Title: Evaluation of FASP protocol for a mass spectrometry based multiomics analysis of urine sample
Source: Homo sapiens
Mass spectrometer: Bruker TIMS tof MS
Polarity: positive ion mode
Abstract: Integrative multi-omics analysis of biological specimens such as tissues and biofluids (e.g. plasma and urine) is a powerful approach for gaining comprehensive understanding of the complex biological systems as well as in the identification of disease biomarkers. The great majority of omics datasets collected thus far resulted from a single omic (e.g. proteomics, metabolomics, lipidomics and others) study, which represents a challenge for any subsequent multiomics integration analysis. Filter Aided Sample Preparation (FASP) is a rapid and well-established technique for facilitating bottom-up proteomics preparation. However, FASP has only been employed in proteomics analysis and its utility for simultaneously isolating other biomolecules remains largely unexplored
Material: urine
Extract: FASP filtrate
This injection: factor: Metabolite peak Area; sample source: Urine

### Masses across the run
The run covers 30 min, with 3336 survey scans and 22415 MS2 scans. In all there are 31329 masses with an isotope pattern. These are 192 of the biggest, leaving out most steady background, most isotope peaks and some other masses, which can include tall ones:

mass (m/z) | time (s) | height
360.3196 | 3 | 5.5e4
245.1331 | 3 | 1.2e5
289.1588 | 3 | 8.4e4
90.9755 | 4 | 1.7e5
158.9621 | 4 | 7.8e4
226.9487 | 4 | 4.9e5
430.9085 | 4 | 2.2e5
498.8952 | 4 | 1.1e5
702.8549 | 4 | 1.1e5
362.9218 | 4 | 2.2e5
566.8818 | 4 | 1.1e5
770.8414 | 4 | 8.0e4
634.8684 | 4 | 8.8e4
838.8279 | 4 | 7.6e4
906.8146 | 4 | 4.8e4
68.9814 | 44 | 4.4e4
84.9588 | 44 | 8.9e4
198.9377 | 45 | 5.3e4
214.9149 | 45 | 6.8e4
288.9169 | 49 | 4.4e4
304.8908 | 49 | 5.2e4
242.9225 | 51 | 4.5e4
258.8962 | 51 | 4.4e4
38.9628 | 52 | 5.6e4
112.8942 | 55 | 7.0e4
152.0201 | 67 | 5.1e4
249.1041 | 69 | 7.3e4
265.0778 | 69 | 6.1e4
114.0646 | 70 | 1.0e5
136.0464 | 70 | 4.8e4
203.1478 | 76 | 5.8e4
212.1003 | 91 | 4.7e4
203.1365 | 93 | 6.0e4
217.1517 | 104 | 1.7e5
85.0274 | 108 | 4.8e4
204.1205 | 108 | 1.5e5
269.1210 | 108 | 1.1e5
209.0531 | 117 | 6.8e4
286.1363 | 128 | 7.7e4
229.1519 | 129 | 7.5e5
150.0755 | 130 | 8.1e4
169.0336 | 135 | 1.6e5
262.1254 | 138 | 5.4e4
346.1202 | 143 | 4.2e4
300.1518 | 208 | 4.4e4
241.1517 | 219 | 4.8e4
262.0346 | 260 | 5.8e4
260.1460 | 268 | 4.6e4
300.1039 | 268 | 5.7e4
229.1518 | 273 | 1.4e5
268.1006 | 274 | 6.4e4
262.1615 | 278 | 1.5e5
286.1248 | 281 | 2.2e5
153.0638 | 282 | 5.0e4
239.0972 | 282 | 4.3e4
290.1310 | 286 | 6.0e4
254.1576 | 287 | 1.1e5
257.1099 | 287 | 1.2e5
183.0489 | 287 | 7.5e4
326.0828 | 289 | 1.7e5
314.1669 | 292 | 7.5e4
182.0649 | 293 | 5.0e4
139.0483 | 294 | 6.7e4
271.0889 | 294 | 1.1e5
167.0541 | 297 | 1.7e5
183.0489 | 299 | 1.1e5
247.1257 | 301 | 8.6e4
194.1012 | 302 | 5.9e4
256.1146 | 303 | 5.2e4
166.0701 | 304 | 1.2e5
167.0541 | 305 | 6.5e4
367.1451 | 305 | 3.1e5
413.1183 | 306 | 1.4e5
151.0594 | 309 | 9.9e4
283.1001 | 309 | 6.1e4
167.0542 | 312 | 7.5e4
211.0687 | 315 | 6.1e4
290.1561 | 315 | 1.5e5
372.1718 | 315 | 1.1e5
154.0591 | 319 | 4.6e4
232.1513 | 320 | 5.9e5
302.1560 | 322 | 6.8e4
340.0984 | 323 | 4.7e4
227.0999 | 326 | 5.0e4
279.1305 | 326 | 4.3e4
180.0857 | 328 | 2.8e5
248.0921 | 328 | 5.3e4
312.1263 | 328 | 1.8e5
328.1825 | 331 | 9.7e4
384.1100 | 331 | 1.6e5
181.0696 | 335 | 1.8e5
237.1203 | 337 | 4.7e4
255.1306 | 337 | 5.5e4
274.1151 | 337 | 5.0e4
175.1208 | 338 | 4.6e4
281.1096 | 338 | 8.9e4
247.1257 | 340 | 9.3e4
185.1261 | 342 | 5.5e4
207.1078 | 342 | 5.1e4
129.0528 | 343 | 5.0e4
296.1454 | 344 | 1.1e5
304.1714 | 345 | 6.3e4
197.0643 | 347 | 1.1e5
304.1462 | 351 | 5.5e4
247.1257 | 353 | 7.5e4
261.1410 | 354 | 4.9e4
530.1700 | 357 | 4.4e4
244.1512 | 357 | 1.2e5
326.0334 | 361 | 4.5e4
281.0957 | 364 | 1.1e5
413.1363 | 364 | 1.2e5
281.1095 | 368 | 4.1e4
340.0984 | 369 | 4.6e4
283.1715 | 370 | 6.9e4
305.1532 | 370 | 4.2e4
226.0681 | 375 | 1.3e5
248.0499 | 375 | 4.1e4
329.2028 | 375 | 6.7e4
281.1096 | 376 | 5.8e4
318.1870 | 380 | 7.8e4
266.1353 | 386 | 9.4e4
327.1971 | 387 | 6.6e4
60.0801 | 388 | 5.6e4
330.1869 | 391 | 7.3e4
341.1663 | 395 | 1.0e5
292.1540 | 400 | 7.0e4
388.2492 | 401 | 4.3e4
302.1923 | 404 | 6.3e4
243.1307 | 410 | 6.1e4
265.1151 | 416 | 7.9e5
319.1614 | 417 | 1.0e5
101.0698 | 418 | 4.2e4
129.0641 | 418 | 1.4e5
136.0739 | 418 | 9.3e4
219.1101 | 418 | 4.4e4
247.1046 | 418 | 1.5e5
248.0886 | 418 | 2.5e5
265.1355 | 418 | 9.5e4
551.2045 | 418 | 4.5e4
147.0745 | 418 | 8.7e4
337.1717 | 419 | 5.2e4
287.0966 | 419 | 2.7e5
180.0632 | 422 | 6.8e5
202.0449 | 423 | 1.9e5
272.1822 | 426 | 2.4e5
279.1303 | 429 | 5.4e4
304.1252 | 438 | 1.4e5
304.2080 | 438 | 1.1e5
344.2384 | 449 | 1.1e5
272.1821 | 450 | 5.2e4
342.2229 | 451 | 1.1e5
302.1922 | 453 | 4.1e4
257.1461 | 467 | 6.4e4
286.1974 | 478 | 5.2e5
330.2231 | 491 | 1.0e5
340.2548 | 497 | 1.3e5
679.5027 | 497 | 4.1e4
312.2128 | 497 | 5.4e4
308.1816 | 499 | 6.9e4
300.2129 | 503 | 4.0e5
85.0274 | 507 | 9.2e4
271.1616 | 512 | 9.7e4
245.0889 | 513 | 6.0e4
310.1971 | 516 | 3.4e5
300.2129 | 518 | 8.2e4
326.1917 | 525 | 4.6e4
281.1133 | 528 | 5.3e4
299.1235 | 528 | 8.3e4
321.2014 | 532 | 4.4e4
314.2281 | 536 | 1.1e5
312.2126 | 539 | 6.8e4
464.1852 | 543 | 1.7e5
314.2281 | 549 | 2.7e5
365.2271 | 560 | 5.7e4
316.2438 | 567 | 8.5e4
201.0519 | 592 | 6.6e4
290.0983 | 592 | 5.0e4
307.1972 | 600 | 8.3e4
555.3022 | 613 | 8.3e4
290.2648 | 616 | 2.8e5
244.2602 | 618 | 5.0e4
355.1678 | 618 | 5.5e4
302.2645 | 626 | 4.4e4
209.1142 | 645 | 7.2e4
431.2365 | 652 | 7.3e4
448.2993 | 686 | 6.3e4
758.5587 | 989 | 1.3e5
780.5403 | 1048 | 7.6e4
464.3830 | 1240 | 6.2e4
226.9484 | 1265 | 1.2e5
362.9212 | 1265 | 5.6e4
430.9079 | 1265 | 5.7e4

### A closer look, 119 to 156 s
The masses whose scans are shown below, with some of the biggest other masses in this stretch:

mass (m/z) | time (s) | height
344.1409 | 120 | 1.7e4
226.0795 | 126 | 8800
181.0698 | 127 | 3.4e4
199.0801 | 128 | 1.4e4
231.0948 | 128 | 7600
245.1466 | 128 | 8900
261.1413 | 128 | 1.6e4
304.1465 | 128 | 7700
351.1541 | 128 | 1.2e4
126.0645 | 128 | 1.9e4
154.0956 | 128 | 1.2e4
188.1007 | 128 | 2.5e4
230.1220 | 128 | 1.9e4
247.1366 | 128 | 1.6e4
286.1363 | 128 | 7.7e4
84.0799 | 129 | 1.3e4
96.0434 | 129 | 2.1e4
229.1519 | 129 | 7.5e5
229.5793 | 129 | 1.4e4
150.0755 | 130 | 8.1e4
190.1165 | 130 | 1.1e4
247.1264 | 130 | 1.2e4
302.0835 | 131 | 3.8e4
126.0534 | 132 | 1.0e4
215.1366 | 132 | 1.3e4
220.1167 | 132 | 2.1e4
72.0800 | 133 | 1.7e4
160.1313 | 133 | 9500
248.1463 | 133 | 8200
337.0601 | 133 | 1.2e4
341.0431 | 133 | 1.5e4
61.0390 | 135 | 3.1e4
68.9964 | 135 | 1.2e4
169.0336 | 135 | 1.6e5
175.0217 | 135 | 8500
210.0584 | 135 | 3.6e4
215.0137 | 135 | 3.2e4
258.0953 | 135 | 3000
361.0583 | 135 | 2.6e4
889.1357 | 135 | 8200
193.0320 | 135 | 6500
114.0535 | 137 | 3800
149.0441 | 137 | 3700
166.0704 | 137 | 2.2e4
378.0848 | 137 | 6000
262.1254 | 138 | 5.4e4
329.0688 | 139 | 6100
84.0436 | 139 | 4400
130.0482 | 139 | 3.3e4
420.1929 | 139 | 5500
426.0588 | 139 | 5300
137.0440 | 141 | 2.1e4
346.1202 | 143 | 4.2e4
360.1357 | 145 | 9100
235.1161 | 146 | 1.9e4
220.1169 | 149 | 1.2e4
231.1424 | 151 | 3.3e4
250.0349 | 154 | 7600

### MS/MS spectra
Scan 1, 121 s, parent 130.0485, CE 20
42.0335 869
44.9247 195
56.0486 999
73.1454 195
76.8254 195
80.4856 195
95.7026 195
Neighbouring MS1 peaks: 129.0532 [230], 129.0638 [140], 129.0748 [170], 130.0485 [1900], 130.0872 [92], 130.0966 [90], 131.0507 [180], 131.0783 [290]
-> Best ion formula, uncertain: C5H8NO3+. Estimated probability 0.73.
Assigned peaks:
- m/z 42.0335 C2H4N+ (C3H4O3 lost)
- m/z 56.0486 C3H6N+ (C2H2O3 lost)

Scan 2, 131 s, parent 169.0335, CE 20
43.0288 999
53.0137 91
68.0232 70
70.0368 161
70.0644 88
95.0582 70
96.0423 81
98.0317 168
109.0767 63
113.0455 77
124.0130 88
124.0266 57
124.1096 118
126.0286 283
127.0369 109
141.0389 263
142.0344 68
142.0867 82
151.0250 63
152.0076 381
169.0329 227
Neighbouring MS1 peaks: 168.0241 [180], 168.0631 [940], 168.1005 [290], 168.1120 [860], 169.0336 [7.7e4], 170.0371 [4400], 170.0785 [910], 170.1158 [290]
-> Ion formula C5H5N4O3+; adduct and structure open. Estimated probability 1.00.
Assigned peaks:
- m/z 53.0137 C2HN2+
- m/z 124.0130 C4H2N3O2+ (CH3NO lost)
- m/z 126.0286 C4H4N3O2+ (HNCO lost)
- m/z 141.0389 C4H5N4O2+ (CO lost)
- m/z 151.0250 C5H3N4O2+ (H2O lost)
- m/z 169.0329 C5H5N4O3+ precursor

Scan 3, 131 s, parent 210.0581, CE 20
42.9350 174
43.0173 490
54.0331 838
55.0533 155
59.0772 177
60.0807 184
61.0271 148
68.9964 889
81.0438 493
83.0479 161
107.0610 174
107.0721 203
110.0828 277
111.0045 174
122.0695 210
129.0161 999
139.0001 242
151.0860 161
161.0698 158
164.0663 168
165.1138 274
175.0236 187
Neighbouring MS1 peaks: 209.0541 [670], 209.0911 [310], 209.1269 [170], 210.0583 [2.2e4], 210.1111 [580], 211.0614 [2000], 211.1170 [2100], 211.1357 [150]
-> Ion formula C6H12NO7+; adduct and structure open. Estimated probability 0.97. Class: Carboxylic acids and derivatives. This scan alone may not settle the call.
Assigned peaks:
- m/z 43.0173 C2H3O+
- m/z 55.0533 C4H7+
- m/z 61.0271 C2H5O2+
- m/z 68.9964 C3HO2+
- m/z 129.0161 C5H5O4+
- m/z 175.0236 C6H7O6+ (H2O + NH3 lost)

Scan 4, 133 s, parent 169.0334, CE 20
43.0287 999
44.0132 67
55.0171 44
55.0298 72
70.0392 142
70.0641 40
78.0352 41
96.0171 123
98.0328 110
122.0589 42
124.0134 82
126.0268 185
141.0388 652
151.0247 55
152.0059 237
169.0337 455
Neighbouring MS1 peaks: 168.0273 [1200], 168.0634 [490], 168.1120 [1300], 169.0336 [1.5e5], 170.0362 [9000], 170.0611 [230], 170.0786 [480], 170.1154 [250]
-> Ion formula C5H5N4O3+; adduct and structure open. Estimated probability 1.00.
Assigned peaks:
- m/z 44.0132 CH2NO+
- m/z 55.0171 C3H3O+
- m/z 55.0298 C2H3N2+
- m/z 96.0171 C3H2N3O+ (C2H3NO2 lost)
- m/z 98.0328 C3H4N3O+ (C2HNO2 lost)
- m/z 124.0134 C4H2N3O2+ (CH3NO lost)
- m/z 141.0388 C4H5N4O2+ (CO lost)
- m/z 151.0247 C5H3N4O2+ (H2O lost)
- m/z 169.0337 C5H5N4O3+ precursor

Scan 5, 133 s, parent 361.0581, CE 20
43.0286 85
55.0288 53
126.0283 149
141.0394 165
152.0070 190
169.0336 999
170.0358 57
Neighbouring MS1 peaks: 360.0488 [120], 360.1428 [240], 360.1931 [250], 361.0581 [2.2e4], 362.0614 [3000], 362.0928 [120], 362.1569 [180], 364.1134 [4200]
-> Small ions: 55.0288 C2H3N2+. Tentative formulas, best first: C15H13N4O5S+ 0.35. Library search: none.

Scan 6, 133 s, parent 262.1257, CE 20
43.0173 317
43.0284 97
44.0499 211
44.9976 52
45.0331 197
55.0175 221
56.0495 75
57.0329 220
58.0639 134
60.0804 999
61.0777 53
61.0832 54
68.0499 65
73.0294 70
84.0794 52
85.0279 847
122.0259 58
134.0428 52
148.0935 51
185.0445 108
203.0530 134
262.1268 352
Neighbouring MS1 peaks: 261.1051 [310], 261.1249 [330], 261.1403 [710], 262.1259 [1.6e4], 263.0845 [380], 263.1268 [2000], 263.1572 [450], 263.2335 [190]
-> CAR 4:1;O2, C11H19NO6, [M+H]+; acylcarnitine by its class-specific fragments. The places of the oxygens and of any double bond are not determined.
Assigned peaks:
- m/z 43.0173 C2H3O+
- m/z 44.0499 C2H6N+
- m/z 44.9976 CHO2+
- m/z 45.0331 C2H5O+
- m/z 55.0175 C3H3O+
- m/z 56.0495 C3H6N+
- m/z 57.0329 C3H5O+
- m/z 58.0639 C3H8N+
- m/z 60.0804 C3H10N+
- m/z 68.0499 C4H6N+
- m/z 73.0294 C3H5O2+
- m/z 84.0794 C5H10N+
- m/z 85.0279 C4H5O2+
- m/z 134.0428 C4H8NO4+
- m/z 185.0445 C8H9O5+
- m/z 203.0530 C8H11O6+ (C3H9N lost)
- m/z 262.1268 C11H20NO6+ precursor

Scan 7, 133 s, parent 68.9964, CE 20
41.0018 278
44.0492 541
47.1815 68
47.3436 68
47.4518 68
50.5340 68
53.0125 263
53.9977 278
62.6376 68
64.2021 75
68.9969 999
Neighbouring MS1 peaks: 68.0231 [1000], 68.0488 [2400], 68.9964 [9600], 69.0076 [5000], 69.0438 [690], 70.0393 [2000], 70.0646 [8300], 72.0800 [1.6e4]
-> Appears at about the same time as scan 3, which has this ion among its fragments, so it may be a piece broken off in the ion source. Going by this scan only: Best ion formula, uncertain: C3HO2+. May be an in-source fragment.

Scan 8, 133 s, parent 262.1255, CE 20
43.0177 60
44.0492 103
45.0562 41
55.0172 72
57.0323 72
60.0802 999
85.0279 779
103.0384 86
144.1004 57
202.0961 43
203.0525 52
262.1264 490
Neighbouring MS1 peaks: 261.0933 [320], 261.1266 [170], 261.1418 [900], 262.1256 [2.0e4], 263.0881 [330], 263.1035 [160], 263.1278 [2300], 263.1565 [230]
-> [M+H]+ of CAR 4:1;O2, C11H19NO6 (rule-based lipid annotation).
Assigned peaks:
- m/z 43.0177 C2H3O+
- m/z 44.0492 C2H6N+
- m/z 55.0172 C3H3O+
- m/z 57.0323 C3H5O+
- m/z 60.0802 C3H10N+
- m/z 85.0279 C4H5O2+
- m/z 103.0384 C4H7O3+
- m/z 144.1004 C7H14NO2+
- m/z 203.0525 C8H11O6+ (C3H9N lost)
- m/z 262.1264 C11H20NO6+ precursor

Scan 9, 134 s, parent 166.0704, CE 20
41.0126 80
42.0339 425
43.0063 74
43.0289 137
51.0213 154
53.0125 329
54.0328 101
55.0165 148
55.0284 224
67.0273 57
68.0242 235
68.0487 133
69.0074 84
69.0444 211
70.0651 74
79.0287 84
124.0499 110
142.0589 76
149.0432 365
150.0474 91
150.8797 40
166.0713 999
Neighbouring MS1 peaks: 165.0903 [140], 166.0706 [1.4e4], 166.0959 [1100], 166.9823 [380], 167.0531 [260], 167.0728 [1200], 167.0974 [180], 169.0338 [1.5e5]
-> Tentatively 7-MeG, Cn1cnc2nc(N)nc(O)c21 or a related isomer (C6H7N5O, [M+H]+). Estimated probability 0.51. Class: Imidazopyrimidines.
Possible structures for C6H7N5O [M+H]+ (probability):
- 7-MeG, Cn1cnc2nc(N)nc(O)c21 (49%)
- 9-Methylguanine, Cn1cnc2c(O)nc(N)nc21 (7%)
- 5-amino-3-methyl-2,6-dihydropyrazolo[4,3-d]pyrimidin-7-one, Cc1[nH]nc2c(=O)[nH]c(N)nc12 (4%)
- other (40%)
Assigned peaks:
- m/z 42.0339 C2H4N+
- m/z 53.0125 C2HN2+
- m/z 54.0328 C3H4N+
- m/z 55.0165 C3H3O+
- m/z 55.0284 C2H3N2+
- m/z 67.0273 C3H3N2+ (C3H5N3O lost)
- m/z 68.0487 C4H6N+ (C2H2N4O lost)
- m/z 69.0074 C2HN2O+ (C4H7N3 lost)
- m/z 69.0444 C3H5N2+ (C3H3N3O lost)
- m/z 70.0651 C4H8N+ (C2N4O lost)
- m/z 79.0287 C4H3N2+ (C2H5N3O lost)
- m/z 124.0499 C5H6N3O+ (CH2N2 lost)
- m/z 149.0432 C6H5N4O+ (NH3 lost)
- m/z 166.0713 C6H8N5O+ precursor

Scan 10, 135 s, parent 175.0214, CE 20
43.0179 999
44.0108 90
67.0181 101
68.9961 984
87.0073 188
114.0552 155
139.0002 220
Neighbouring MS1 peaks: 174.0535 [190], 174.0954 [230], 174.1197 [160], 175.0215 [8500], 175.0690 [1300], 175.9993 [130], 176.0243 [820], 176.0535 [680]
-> Elutes with scan 3, and the two masses fit one molecule, C6H8O7, as [M+NH4]+ there and [M+H-H2O]+ here. The ion is then C6H7O6+.
Possible structures for C6H6O6 [M+H]+ (probability):
- 3,4-dihydroxyhexa-2,4-dienedioic acid, O=C(O)C=C(O)C(O)=CC(=O)O (23%)
- Aconitic acid, O=C(O)C=C(CC(=O)O)C(=O)O (10%)
- 2-acetyloxybut-2-enedioic acid, CC(=O)OC(=CC(=O)O)C(=O)O (7%)
- other (60%)
Assigned peaks:
- m/z 43.0179 C2H3O+
- m/z 67.0181 C4H3O+
- m/z 68.9961 C3HO2+
- m/z 87.0073 C3H3O3+ (C3H4O3 lost)

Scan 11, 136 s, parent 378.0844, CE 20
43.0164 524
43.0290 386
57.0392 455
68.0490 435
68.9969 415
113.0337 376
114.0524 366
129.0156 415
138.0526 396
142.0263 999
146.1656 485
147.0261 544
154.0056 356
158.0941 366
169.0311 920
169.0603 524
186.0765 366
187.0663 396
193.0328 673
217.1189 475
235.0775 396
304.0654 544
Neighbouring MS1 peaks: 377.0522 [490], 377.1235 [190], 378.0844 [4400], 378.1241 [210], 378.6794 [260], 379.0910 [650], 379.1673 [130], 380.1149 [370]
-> Best ion formula, uncertain: C12H12N9O6+. Another ion of the same compound would help confirm this. Estimated probability 0.87.
Assigned peaks:
- m/z 68.0490 C4H6N+
- m/z 68.9969 C3HO2+
- m/z 113.0337 C4H5N2O2+
- m/z 169.0603 C7H9N2O3+

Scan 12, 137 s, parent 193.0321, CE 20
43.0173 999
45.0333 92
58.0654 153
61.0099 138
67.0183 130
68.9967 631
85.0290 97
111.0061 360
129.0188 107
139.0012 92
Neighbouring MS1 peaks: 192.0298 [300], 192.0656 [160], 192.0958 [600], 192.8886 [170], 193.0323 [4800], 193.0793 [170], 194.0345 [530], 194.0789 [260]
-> Comes out with scan 3, and the two masses fit one molecule, C6H8O7, as [M+NH4]+ there and [M+H]+ here. [M+H]+ of C6H8O7; best candidate, uncertain: Citric acid, O=C(O)CC(O)(CC(=O)O)C(=O)O. Estimated probability 0.67. Class: Carboxylic acids and derivatives.
Possible structures for C6H8O7 [M+H]+ (probability):
- Citric acid, O=C(O)CC(O)(CC(=O)O)C(=O)O (67%)
- 2-(dioxiran-3-ylmethyl)-2-hydroxybutanedioic acid, O=C(O)CC(O)(CC1OO1)C(=O)O (13%)
- 2-[(3R)-3,5,5-trihydroxy-2-oxooxolan-3-yl]acetic acid, O=C(O)CC1(O)CC(O)(O)OC1=O (4%)
- other (16%)
Assigned peaks:
- m/z 43.0173 C2H3O+
- m/z 45.0333 C2H5O+
- m/z 67.0183 C4H3O+
- m/z 68.9967 C3HO2+
- m/z 85.0290 C4H5O2+
- m/z 111.0061 C5H3O3+
- m/z 129.0188 C5H5O4+ (CH2O2 + H2O lost)

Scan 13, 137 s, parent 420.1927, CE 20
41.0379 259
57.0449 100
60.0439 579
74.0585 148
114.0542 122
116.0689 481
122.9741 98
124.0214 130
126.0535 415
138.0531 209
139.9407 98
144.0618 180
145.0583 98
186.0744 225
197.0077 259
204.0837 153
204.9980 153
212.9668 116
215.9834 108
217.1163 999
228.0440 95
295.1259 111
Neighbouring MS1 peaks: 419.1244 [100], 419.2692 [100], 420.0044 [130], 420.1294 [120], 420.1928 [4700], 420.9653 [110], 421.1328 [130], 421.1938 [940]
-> Likely formula C17H29N3O9 ([M+H]+, ion C17H30N3O9+). This scan alone may not settle the call. Estimated probability 0.90.
Possible structures for C17H29N3O9 [M+H]+ (probability):
- CC(=O)NC1C(OC(C)C(N)C(=O)N2CCCC2C(=O)O)OC(CO)C(O)C1O (in silico) (16%)
- other (84%)
Assigned peaks:
- m/z 41.0379 C3H5+
- m/z 57.0449 C2H5N2+
- m/z 60.0439 C2H6NO+
- m/z 74.0585 C3H8NO+
- m/z 114.0542 C5H8NO2+
- m/z 116.0689 C5H10NO2+
- m/z 126.0535 C6H8NO2+
- m/z 138.0531 C7H8NO2+
- m/z 145.0583 C5H9N2O3+
- m/z 186.0744 C8H12NO4+
- m/z 197.0077 C8H5O6+
- m/z 204.0837 C8H14NO5+
- m/z 204.9980 C6H5O8+
- m/z 217.1163 C9H17N2O4+
- m/z 295.1259 C14H19N2O5+

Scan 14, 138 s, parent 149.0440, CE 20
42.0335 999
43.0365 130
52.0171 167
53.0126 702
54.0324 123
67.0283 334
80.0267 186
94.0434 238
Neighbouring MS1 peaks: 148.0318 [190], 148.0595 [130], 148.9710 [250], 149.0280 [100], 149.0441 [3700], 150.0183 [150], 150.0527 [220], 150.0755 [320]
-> Elutes with scan 9, and the two masses fit one molecule, C6H7N5O, as [M+H]+ there and [M+H-NH3]+ here. That would make the ion C6H5N4O+.
Assigned peaks:
- m/z 52.0171 C3H2N+ (C3H3N3O lost)
- m/z 53.0126 C2HN2+ (C4H4N2O lost)
- m/z 54.0324 C3H4N+ (C3HN3O lost)
- m/z 67.0283 C3H3N2+ (C3H2N2O lost)

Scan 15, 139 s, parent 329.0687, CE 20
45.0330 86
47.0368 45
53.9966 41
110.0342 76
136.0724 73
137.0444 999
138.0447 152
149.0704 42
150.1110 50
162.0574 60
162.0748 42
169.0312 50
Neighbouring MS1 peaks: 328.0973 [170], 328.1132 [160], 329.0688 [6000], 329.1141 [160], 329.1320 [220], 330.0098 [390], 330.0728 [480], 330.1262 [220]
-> Small ions: 45.0330 C2H5O+. Tentative formulas, best first: C9H14N4NaO8+ 0.29. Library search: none.

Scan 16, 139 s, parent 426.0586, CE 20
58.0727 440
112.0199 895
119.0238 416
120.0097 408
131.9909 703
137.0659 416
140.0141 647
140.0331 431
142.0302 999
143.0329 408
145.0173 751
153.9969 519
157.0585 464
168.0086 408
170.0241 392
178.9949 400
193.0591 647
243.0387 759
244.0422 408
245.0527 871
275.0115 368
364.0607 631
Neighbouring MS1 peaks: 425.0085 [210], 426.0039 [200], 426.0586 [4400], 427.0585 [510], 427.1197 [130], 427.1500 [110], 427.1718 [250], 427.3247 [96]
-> Tentative formulas, best first: C16H16N3O9S+ 0.22. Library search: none.

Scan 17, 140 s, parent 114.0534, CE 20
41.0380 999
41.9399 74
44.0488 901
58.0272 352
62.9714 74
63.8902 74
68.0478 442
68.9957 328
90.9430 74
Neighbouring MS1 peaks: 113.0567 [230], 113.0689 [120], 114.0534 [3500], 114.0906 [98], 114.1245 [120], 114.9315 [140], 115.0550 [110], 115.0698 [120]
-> Appears at about the same time as scan 11, which has this ion among its fragments, so it may be a piece formed before the scan. Going by this scan only: Likely formula C5H7NO2 ([M+H]+, ion C5H8NO2+). Estimated probability 0.97.
Assigned peaks:
- m/z 41.0380 C3H5+ (C2H3NO2 lost)
- m/z 44.0488 C2H6N+ (C3H2O2 lost)
- m/z 58.0272 C2H4NO+ (C3H4O lost)
- m/z 68.0478 C4H6N+ (CH2O2 lost)
- m/z 68.9957 C3HO2+ (C2H7N lost)

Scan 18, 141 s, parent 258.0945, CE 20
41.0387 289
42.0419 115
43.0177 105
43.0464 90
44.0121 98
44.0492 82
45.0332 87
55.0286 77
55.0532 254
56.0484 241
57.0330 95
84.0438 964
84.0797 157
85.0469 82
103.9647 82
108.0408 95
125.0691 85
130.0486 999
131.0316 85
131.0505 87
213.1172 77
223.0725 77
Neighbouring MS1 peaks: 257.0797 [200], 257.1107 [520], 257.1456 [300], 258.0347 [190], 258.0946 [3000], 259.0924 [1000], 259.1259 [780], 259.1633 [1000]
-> Best ion formula, uncertain: C11H16NO6+. Estimated probability 0.58. Class: Carboxylic acids and derivatives.
Assigned peaks:
- m/z 41.0387 C3H5+
- m/z 43.0177 C2H3O+
- m/z 44.0121 CH2NO+
- m/z 44.0492 C2H6N+
- m/z 45.0332 C2H5O+
- m/z 55.0532 C4H7+
- m/z 56.0484 C3H6N+
- m/z 57.0330 C3H5O+
- m/z 84.0438 C4H6NO+
- m/z 84.0797 C5H10N+
- m/z 130.0486 C5H8NO3+
- m/z 131.0316 C5H7O4+

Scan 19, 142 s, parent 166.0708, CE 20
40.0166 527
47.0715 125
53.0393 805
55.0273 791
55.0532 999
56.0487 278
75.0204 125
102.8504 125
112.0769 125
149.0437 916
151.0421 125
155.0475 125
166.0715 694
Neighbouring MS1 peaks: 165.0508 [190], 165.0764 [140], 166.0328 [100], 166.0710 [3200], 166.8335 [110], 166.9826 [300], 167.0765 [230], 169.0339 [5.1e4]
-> Tentatively 7-MeG, Cn1cnc2nc(N)nc(O)c21 or a related isomer (C6H7N5O, [M+H]+). Estimated probability 0.55. Class: Imidazopyrimidines. This scan alone may not settle the call.
Possible structures for C6H7N5O [M+H]+ (probability):
- 7-MeG, Cn1cnc2nc(N)nc(O)c21 (36%)
- 9-Methylguanine, Cn1cnc2c(O)nc(N)nc21 (10%)
- 1-Methylguanine, Cn1c(N)nc2nc[nH]c2c1=O (5%)
- other (49%)
Assigned peaks:
- m/z 40.0166 C2H2N+
- m/z 55.0273 C2H3N2+
- m/z 56.0487 C3H6N+
- m/z 149.0437 C6H5N4O+ (NH3 lost)
- m/z 166.0715 C6H8N5O+ precursor

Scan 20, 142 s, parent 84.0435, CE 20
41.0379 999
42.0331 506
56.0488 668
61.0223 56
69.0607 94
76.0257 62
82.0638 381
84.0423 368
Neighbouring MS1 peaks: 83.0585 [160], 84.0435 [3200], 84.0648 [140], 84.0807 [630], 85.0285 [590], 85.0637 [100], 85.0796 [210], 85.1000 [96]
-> Ion formula C4H6NO+; adduct and structure open. Estimated probability 1.00.
Assigned peaks:
- m/z 41.0379 C3H5+ (HNCO lost)
- m/z 42.0331 C2H4N+ (C2H2O lost)
- m/z 56.0488 C3H6N+ (CO lost)
- m/z 84.0423 C4H6NO+ precursor

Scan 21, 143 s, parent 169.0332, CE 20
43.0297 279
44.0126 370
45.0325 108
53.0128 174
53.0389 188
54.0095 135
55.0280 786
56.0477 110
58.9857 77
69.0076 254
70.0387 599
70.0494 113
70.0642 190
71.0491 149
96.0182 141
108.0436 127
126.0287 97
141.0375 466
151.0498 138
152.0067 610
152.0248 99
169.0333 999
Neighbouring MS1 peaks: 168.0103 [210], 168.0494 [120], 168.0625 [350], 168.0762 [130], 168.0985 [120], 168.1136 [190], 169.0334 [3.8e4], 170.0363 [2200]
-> Best ion formula, uncertain: C5H5N4O3+. Estimated probability 0.90. Class: Imidazopyrimidines.
Assigned peaks:
- m/z 44.0126 CH2NO+
- m/z 45.0325 C2H5O+
- m/z 53.0128 C2HN2+
- m/z 55.0280 C2H3N2+
- m/z 69.0076 C2HN2O+
- m/z 96.0182 C3H2N3O+ (C2H3NO2 lost)
- m/z 126.0287 C4H4N3O2+ (HNCO lost)
- m/z 169.0333 C5H5N4O3+ precursor

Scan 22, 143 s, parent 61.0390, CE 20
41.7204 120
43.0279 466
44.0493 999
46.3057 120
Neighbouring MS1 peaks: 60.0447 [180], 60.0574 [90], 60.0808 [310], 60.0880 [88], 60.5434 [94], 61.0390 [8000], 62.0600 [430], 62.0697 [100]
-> Best ion formula, uncertain: CH5N2O+. Much of the strong signal is not assigned to this ion.

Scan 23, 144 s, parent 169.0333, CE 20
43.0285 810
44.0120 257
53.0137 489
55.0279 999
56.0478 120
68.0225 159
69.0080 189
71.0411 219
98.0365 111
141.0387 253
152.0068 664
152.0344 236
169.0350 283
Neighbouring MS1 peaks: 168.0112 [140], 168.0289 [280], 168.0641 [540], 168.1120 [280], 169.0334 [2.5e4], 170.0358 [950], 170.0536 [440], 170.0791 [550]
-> Best ion formula, uncertain: C5H5N4O3+. Estimated probability 0.78. Class: Imidazopyrimidines.
Assigned peaks:
- m/z 44.0120 CH2NO+
- m/z 53.0137 C2HN2+
- m/z 55.0279 C2H3N2+
- m/z 69.0080 C2HN2O+
- m/z 141.0387 C4H5N4O2+ (CO lost)
- m/z 169.0350 C5H5N4O3+ precursor

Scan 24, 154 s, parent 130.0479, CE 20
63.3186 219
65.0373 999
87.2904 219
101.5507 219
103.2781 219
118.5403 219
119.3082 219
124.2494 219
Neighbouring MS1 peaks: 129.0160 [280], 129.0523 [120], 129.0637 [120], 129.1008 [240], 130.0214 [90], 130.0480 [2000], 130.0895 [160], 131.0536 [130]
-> Best ion formula, uncertain: C5H8NO3+. This scan alone may not settle the call. Much of the strong signal is not assigned to this ion.

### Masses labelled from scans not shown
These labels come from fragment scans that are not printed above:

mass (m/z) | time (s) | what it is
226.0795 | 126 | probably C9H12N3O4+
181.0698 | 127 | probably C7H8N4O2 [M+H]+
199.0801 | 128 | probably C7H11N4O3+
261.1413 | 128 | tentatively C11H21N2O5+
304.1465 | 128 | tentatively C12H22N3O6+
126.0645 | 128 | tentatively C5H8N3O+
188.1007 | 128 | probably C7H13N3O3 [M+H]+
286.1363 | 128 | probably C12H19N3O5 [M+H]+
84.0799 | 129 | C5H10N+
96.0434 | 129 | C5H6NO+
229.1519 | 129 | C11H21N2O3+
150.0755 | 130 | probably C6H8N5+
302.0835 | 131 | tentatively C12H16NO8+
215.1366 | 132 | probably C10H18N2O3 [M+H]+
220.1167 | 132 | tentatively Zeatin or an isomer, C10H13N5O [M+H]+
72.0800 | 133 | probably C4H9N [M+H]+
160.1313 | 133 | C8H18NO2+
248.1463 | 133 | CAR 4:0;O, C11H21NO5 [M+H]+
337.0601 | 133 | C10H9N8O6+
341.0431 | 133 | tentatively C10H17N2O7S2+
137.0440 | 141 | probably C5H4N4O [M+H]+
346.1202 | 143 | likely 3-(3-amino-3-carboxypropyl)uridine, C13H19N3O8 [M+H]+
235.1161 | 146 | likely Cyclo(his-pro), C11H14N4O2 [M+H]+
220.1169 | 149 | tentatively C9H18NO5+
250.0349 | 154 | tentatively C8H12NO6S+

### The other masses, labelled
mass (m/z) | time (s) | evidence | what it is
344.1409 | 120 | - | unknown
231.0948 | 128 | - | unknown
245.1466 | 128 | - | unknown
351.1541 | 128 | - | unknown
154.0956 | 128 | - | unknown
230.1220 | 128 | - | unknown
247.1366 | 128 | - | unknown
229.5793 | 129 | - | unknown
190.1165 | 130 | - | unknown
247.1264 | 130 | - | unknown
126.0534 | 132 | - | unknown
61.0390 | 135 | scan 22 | tentatively CH5N2O+ (the spectrum may be mixed)
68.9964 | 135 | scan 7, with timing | C3HO2+, probably an in-source fragment of the molecule that gives 193.0320 (tentatively Citric acid)
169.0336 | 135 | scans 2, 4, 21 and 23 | C5H5N4O3+
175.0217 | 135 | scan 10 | tentatively C6H7O6+
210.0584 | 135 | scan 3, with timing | probably [M+NH4]+ of the molecule that gives 193.0320 (tentatively Citric acid)
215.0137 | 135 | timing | probably [M+Na]+ of the molecule that gives 193.0320 (tentatively Citric acid)
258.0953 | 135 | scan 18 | tentatively C11H16NO6+
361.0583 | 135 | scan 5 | unknown
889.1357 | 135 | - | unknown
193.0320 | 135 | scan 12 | tentatively Citric acid, C6H8O7 [M+H]+
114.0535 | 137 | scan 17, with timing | C5H8NO2+, probably an in-source fragment of the molecule that gives 378.0848 (tentatively C12H12N9O6+)
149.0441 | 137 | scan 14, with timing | probably [M+H-NH3]+ of the molecule that gives 166.0704 (tentatively 7-MeG or an isomer)
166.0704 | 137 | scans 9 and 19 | tentatively 7-MeG or an isomer, C6H7N5O [M+H]+
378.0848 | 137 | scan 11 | tentatively C12H12N9O6+
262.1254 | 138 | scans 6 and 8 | CAR 4:1;O2, C11H19NO6 [M+H]+
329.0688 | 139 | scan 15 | unknown
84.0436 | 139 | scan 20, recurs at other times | C4H6NO+ (perhaps background, or a peak's tail)
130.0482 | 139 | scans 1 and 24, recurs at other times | tentatively C5H8NO3+ (perhaps background, or a peak's tail)
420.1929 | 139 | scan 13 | probably C17H29N3O9 [M+H]+
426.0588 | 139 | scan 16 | unknown
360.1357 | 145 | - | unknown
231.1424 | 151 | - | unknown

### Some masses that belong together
- At 135 s, 4 masses probably come from one molecule, tentatively Citric acid (C6H8O7): 193.0320 [M+H]+, 215.0137 [M+Na]+, 210.0584 [M+NH4]+ and 68.9964 fragment.
- At 137 s, 2 masses probably come from one molecule, tentatively 7-MeG or an isomer (C6H7N5O): 166.0704 [M+H]+ and 149.0441 [M+H-NH3]+.